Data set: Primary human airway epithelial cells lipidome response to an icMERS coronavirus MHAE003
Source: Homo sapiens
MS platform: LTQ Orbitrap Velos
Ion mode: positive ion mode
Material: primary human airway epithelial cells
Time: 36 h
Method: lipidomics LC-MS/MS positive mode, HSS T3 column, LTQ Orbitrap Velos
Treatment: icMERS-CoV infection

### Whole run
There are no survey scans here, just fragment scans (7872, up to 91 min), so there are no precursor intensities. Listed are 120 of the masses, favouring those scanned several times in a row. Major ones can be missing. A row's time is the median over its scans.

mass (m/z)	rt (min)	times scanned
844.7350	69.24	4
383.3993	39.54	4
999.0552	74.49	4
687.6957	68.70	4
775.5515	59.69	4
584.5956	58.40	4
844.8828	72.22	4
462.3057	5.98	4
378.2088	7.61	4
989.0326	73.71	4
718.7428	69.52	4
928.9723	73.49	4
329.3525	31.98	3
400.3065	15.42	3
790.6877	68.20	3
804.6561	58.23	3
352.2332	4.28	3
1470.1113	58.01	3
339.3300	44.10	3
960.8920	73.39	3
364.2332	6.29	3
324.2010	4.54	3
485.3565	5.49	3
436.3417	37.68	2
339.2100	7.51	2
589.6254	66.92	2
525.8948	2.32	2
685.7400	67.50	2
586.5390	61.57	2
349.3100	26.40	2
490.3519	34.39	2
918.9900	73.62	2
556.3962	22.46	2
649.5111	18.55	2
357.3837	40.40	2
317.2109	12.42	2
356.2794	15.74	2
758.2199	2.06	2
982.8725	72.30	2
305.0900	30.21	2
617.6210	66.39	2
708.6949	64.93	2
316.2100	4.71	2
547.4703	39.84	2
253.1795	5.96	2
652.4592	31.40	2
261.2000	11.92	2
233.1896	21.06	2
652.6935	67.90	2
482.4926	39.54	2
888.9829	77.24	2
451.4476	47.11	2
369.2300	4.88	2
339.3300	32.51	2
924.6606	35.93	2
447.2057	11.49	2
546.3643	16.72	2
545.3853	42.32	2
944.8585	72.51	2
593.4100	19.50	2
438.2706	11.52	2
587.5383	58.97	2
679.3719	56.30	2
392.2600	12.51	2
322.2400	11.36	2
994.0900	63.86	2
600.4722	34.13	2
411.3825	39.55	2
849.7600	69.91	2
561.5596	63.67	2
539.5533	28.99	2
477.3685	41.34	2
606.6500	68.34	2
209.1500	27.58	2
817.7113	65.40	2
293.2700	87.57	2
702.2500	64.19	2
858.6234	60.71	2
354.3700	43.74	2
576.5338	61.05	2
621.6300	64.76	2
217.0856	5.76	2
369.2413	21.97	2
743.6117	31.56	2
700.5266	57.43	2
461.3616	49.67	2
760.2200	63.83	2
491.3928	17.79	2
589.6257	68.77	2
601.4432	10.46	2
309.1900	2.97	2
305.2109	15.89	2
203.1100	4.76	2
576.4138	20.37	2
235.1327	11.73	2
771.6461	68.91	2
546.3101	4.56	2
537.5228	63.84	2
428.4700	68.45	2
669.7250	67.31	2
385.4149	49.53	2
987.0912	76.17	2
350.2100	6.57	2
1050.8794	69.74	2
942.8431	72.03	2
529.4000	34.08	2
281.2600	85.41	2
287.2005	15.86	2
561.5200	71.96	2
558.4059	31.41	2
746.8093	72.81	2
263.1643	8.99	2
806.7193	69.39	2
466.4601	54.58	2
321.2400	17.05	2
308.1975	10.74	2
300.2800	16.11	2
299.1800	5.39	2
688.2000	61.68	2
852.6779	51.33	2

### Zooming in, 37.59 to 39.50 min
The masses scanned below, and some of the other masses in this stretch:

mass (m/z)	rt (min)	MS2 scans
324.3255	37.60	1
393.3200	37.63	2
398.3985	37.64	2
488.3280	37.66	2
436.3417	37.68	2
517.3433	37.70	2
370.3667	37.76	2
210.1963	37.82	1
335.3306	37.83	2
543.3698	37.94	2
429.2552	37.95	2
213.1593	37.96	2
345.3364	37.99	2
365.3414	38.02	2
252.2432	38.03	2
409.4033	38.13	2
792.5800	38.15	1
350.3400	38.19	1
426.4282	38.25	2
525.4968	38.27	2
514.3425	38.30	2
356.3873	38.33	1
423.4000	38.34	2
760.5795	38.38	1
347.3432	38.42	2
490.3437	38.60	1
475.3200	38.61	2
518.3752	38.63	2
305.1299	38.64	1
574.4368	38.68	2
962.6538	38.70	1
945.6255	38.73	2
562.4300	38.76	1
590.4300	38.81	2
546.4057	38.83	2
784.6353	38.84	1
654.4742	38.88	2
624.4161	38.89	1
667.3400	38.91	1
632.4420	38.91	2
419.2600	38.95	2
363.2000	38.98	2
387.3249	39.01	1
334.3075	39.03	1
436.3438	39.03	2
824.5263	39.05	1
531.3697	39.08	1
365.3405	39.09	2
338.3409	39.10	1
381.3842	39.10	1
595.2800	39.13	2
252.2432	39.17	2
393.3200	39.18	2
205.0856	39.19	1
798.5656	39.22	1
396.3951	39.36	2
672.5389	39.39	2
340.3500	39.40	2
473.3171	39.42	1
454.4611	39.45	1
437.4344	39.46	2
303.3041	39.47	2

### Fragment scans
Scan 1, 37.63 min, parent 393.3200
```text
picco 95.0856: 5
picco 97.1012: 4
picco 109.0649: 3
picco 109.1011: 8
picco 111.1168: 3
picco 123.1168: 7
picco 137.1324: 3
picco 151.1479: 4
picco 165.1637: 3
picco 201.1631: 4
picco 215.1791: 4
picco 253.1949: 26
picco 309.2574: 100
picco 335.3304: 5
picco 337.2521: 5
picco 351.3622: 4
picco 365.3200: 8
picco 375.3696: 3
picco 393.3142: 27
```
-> By mass alone: 123.1168 C9H15+, 109.1011 C8H13+, 95.0856 C7H11+.

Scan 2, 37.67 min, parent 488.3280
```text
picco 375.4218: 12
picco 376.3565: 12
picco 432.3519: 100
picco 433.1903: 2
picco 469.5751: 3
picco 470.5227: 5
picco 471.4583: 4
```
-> Tentative composition C29H47NO3P+. This scan alone may not settle the call. Some main peaks are unassigned, so the spectrum may be mixed.

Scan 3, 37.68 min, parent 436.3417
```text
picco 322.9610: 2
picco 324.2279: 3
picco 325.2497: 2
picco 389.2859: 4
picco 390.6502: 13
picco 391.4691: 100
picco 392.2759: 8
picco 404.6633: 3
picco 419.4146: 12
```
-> Tentative composition C26H46NO4+. This scan alone may not settle the call. Some main peaks are unassigned, so the spectrum may be mixed.

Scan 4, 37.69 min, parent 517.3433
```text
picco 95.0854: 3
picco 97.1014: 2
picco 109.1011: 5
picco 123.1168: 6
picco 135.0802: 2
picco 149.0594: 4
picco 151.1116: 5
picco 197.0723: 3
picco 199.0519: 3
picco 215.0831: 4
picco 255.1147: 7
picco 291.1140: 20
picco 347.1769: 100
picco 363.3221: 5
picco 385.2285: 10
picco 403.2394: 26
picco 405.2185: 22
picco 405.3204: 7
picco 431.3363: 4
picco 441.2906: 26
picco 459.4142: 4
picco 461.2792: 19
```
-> Tentative composition C31H50O4P+. Estimated probability 0.55.
Peak assignments: m/z 109.1011 C8H13+ | m/z 123.1168 C9H15+ | m/z 151.1116 C10H15O+ | m/z 215.0831 C10H16O3P+ | m/z 255.1147 C13H20O3P+ | m/z 291.1140 C16H20O3P+ | m/z 347.1769 C20H28O3P+ | m/z 403.2394 C24H36O3P+ | m/z 405.2185 C23H34O4P+ | m/z 461.2792 C27H42O4P+ loss of C4H8

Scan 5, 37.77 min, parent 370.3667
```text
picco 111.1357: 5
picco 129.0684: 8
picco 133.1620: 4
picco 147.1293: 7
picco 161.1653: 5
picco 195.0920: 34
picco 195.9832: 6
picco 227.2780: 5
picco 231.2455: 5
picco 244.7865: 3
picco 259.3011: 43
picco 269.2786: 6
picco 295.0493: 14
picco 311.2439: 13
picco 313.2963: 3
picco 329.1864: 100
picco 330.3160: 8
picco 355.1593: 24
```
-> Ion formula C23H48NO2+; adduct and structure open. This scan alone may not settle the call. Some main peaks are unassigned, so the spectrum may be mixed.

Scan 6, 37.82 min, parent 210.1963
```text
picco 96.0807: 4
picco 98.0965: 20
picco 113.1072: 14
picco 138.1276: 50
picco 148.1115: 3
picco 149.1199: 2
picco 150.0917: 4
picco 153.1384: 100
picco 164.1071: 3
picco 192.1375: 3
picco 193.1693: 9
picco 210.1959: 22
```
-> Likely formula C12H23N3 ([M+H]+, ion C12H24N3+). Estimated probability 0.85.
Peak assignments: m/z 96.0807 C6H10N+ | m/z 98.0965 C6H12N+ | m/z 113.1072 C6H13N2+ loss of C6H11N | m/z 138.1276 C9H16N+ loss of C3H8N2 | m/z 153.1384 C9H17N2+ loss of C3H7N | m/z 193.1693 C12H21N2+ loss of NH3 | m/z 210.1959 C12H24N3+ precursor

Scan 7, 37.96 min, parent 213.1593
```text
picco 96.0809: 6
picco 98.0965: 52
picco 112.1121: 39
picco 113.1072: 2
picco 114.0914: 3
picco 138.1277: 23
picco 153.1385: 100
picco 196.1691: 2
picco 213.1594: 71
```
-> Likely formula C11H20N2O2 ([M+H]+, ion C11H21N2O2+). Estimated probability 0.90.
Peak assignments: m/z 96.0809 C6H10N+ | m/z 98.0965 C6H12N+ | m/z 112.1121 C7H14N+ | m/z 138.1277 C9H16N+ loss of C2H5NO2 | m/z 153.1385 C9H17N2+ loss of C2H4O2 | m/z 213.1594 C11H21N2O2+ precursor

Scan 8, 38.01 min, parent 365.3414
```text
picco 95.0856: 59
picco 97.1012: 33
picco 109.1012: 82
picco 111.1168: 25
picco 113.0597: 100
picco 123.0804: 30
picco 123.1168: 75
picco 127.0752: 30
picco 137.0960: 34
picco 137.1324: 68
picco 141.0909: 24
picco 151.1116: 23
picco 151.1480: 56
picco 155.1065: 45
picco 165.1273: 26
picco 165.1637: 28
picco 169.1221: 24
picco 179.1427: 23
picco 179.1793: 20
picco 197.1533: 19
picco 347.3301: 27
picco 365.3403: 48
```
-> Ion formula C24H45O2+; adduct and structure open. Estimated probability 0.96.
Peak assignments: m/z 95.0856 C7H11+ | m/z 97.1012 C7H13+ | m/z 109.1012 C8H13+ | m/z 111.1168 C8H15+ | m/z 113.0597 C6H9O2+ | m/z 123.0804 C8H11O+ | m/z 123.1168 C9H15+ | m/z 127.0752 C7H11O2+ | m/z 137.0960 C9H13O+ | m/z 137.1324 C10H17+ | m/z 141.0909 C8H13O2+ | m/z 151.1116 C10H15O+ | m/z 151.1480 C11H19+ | m/z 155.1065 C9H15O2+ | m/z 165.1273 C11H17O+ | m/z 165.1637 C12H21+ | m/z 169.1221 C10H17O2+ | m/z 179.1427 C12H19O+ | m/z 179.1793 C13H23+ | m/z 197.1533 C12H21O2+ | m/z 347.3301 C24H43O+ loss of H2O | m/z 365.3403 C24H45O2+ precursor

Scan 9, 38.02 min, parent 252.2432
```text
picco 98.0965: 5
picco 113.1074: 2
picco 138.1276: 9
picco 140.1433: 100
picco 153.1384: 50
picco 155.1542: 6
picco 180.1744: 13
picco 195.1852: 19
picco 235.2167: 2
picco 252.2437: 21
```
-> Likely formula C15H29N3 ([M+H]+, ion C15H30N3+). Estimated probability 0.98.
Peak assignments: m/z 98.0965 C6H12N+ | m/z 138.1276 C9H16N+ | m/z 140.1433 C9H18N+ | m/z 153.1384 C9H17N2+ loss of C6H13N | m/z 155.1542 C9H19N2+ loss of C6H11N | m/z 180.1744 C12H22N+ loss of C3H8N2 | m/z 195.1852 C12H23N2+ loss of C3H7N | m/z 252.2437 C15H30N3+ precursor

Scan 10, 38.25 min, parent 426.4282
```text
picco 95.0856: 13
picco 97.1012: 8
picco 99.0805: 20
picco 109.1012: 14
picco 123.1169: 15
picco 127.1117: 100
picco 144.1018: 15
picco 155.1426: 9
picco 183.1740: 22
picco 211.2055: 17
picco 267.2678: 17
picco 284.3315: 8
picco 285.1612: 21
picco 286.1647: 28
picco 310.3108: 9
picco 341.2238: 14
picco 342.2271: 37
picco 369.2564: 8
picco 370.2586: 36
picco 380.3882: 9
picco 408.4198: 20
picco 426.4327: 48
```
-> Mass differences fit H2O to 408.4198. By mass alone: 123.1169 C9H15+, 109.1012 C8H13+, 97.1012 C7H13+, 95.0856 C7H11+.

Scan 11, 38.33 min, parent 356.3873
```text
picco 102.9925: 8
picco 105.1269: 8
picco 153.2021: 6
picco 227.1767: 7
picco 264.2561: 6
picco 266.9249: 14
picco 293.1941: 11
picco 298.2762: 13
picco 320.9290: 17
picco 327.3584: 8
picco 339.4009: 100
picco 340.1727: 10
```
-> Tentative composition C23H50NO+. This scan alone may not settle the call. Some main peaks are unassigned, so the spectrum may be mixed.

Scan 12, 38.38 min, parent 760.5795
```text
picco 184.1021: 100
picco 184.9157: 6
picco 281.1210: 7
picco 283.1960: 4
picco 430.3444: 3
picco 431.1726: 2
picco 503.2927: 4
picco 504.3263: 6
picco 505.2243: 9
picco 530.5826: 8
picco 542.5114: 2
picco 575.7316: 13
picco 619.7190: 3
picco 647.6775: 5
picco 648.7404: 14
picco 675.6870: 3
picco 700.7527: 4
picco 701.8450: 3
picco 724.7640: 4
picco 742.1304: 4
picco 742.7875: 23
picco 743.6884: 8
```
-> Tentative composition C42H83NO8P+. This scan alone may not settle the call. Estimated probability 0.83.

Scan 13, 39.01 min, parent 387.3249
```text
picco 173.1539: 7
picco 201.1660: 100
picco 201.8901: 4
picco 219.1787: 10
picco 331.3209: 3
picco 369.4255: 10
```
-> Tentative composition C24H44NaO2+. This ion alone may not settle the call.

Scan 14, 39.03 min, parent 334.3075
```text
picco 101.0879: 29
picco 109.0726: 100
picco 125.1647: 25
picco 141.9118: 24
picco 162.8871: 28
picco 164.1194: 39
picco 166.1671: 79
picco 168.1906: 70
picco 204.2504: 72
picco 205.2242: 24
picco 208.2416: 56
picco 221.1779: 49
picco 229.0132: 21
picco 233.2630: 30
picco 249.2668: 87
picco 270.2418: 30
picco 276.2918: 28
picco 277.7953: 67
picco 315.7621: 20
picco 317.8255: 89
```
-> Tentative composition C22H40NO+. This scan alone may not settle the call. Some main peaks are unassigned, so the spectrum may be mixed.

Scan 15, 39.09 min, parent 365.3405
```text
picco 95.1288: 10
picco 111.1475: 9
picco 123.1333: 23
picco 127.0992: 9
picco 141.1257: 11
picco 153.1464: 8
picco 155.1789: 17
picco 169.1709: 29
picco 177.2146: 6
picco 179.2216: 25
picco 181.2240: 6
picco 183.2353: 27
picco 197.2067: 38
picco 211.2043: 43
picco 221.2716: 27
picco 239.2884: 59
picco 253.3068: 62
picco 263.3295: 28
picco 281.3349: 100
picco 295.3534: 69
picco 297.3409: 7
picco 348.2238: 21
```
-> Ion formula C24H45O2+; adduct and structure open. This scan alone may not settle the call. Some main peaks are unassigned, so the spectrum may be mixed.

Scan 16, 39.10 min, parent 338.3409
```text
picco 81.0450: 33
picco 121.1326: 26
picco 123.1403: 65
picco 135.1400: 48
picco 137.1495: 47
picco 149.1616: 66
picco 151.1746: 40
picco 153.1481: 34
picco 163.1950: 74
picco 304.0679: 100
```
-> Tentative composition C22H44NO+. This scan alone may not settle the call. Some main peaks are unassigned, so the spectrum may be mixed.

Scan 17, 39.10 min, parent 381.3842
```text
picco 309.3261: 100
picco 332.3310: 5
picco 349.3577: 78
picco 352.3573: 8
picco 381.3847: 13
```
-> Tentative composition C24H49N2O+. This scan alone may not settle the call. Estimated probability 0.70.
Peak assignments: m/z 309.3261 C20H41N2+ loss of C4H8O | m/z 332.3310 C23H42N+ | m/z 349.3577 C23H45N2+ loss of CH4O | m/z 352.3573 C23H46NO+ loss of CH3N | m/z 381.3847 C24H49N2O+ precursor

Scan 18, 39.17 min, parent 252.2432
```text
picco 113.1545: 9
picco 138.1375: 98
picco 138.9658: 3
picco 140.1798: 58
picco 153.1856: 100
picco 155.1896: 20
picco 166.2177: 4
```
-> Ion formula C15H30N3+; adduct and structure open. This scan alone may not settle the call. Some main peaks are unassigned, so the spectrum may be mixed.

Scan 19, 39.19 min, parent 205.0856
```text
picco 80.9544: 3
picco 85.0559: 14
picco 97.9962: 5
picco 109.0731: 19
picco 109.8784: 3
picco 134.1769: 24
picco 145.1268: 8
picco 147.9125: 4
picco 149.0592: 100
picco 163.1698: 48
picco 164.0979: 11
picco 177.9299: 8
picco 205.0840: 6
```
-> Ion formula C12H13O3+; adduct and structure open. This scan alone may not settle the call. Some main peaks are unassigned, so the spectrum may be mixed.

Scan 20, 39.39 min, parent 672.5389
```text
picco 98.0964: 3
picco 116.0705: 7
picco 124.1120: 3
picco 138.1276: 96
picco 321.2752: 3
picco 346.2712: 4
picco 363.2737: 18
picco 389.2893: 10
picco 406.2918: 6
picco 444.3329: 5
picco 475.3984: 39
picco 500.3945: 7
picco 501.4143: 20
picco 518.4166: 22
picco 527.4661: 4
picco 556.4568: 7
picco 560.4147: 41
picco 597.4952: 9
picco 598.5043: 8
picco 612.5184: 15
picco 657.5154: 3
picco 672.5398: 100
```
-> Reads as inorganic or metal-containing ion. This scan alone may not settle the call. Estimated probability 0.75.

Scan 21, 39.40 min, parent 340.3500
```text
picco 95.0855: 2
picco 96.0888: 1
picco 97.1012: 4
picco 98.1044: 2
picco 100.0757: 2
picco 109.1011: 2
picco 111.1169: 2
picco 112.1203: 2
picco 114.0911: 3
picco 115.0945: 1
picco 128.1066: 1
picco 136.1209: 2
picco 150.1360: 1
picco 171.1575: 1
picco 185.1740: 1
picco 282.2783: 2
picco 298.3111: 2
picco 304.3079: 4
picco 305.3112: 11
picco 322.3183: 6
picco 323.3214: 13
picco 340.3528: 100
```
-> By mass alone: 111.1169 C8H15+, 109.1011 C8H13+, 97.1012 C7H13+, 95.0855 C7H11+.

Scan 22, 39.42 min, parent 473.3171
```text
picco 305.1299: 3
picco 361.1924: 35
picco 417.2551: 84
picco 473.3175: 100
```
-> Likely formula C29H45O3P ([M+H]+, ion C29H46O3P+). Estimated probability 0.70. Class: Benzene and substituted derivatives.
Peak assignments: m/z 361.1924 C21H30O3P+ | m/z 417.2551 C25H38O3P+ loss of C4H8 | m/z 473.3175 C29H46O3P+ precursor

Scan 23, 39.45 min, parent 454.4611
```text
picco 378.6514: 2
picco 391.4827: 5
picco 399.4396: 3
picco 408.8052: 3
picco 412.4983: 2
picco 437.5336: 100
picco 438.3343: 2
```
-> Tentative composition C29H60NO2+. Some main peaks are unassigned, so the spectrum may be mixed.

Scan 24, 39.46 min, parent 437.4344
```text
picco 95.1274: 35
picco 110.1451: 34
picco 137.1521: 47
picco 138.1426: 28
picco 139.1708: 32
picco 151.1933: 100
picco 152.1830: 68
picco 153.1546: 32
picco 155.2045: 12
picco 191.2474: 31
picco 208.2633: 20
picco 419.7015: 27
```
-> Tentative composition C29H57O2+. This scan alone may not settle the call. Some main peaks are unassigned, so the spectrum may be mixed.

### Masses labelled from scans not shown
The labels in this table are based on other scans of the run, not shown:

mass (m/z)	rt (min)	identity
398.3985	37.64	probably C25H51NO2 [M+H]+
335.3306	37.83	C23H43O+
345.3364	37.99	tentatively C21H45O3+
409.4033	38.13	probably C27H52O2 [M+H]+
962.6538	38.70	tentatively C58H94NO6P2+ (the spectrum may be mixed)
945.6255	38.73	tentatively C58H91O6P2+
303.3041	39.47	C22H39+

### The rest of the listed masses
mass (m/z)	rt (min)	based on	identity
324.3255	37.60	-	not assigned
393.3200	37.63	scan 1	not assigned
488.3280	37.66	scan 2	tentatively C29H47NO3P+ (the spectrum may be mixed)
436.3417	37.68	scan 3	tentatively C26H46NO4+ (the spectrum may be mixed)
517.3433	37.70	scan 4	tentatively C31H50O4P+
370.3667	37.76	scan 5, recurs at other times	probably C23H48NO2+ (the spectrum may be mixed) (perhaps background, or a peak's tail)
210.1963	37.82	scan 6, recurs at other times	probably C12H23N3 [M+H]+ (perhaps background, or a peak's tail)
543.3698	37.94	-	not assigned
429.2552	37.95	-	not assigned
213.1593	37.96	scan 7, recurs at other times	probably C11H20N2O2 [M+H]+ (perhaps background, or a peak's tail)
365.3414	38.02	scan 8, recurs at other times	C24H45O2+ (perhaps background, or a peak's tail)
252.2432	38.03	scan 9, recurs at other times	probably C15H29N3 [M+H]+ (perhaps background, or a peak's tail)
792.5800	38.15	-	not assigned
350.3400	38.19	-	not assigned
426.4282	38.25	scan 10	not assigned
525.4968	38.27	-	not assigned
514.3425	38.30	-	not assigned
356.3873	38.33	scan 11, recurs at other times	tentatively C23H50NO+ (the spectrum may be mixed) (perhaps background, or a peak's tail)
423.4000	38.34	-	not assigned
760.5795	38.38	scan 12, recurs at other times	tentatively C42H83NO8P+ (perhaps background, or a peak's tail)
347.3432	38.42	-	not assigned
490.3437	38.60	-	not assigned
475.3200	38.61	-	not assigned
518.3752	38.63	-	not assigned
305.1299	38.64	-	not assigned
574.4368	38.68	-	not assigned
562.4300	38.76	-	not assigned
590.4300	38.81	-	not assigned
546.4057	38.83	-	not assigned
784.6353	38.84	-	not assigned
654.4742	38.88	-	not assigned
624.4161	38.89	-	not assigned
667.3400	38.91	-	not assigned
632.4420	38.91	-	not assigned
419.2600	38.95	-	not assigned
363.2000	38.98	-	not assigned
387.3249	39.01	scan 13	tentatively C24H44NaO2+
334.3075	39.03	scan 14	tentatively C22H40NO+ (the spectrum may be mixed)
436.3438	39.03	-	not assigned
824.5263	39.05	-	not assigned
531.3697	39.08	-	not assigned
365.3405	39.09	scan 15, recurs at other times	probably C24H45O2+ (the spectrum may be mixed) (perhaps background, or a peak's tail)
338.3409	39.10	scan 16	tentatively C22H44NO+ (the spectrum may be mixed)
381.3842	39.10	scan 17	tentatively C24H49N2O+
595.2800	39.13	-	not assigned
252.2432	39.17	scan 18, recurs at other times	probably C15H30N3+ (the spectrum may be mixed) (perhaps background, or a peak's tail)
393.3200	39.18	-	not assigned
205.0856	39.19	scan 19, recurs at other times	probably C12H13O3+ (the spectrum may be mixed) (perhaps background, or a peak's tail)
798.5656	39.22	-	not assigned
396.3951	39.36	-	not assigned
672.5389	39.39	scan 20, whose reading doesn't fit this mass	not assigned
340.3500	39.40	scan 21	not assigned
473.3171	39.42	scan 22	probably C29H45O3P [M+H]+
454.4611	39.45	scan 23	tentatively C29H60NO2+ (the spectrum may be mixed)
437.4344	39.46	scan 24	tentatively C29H57O2+ (the spectrum may be mixed)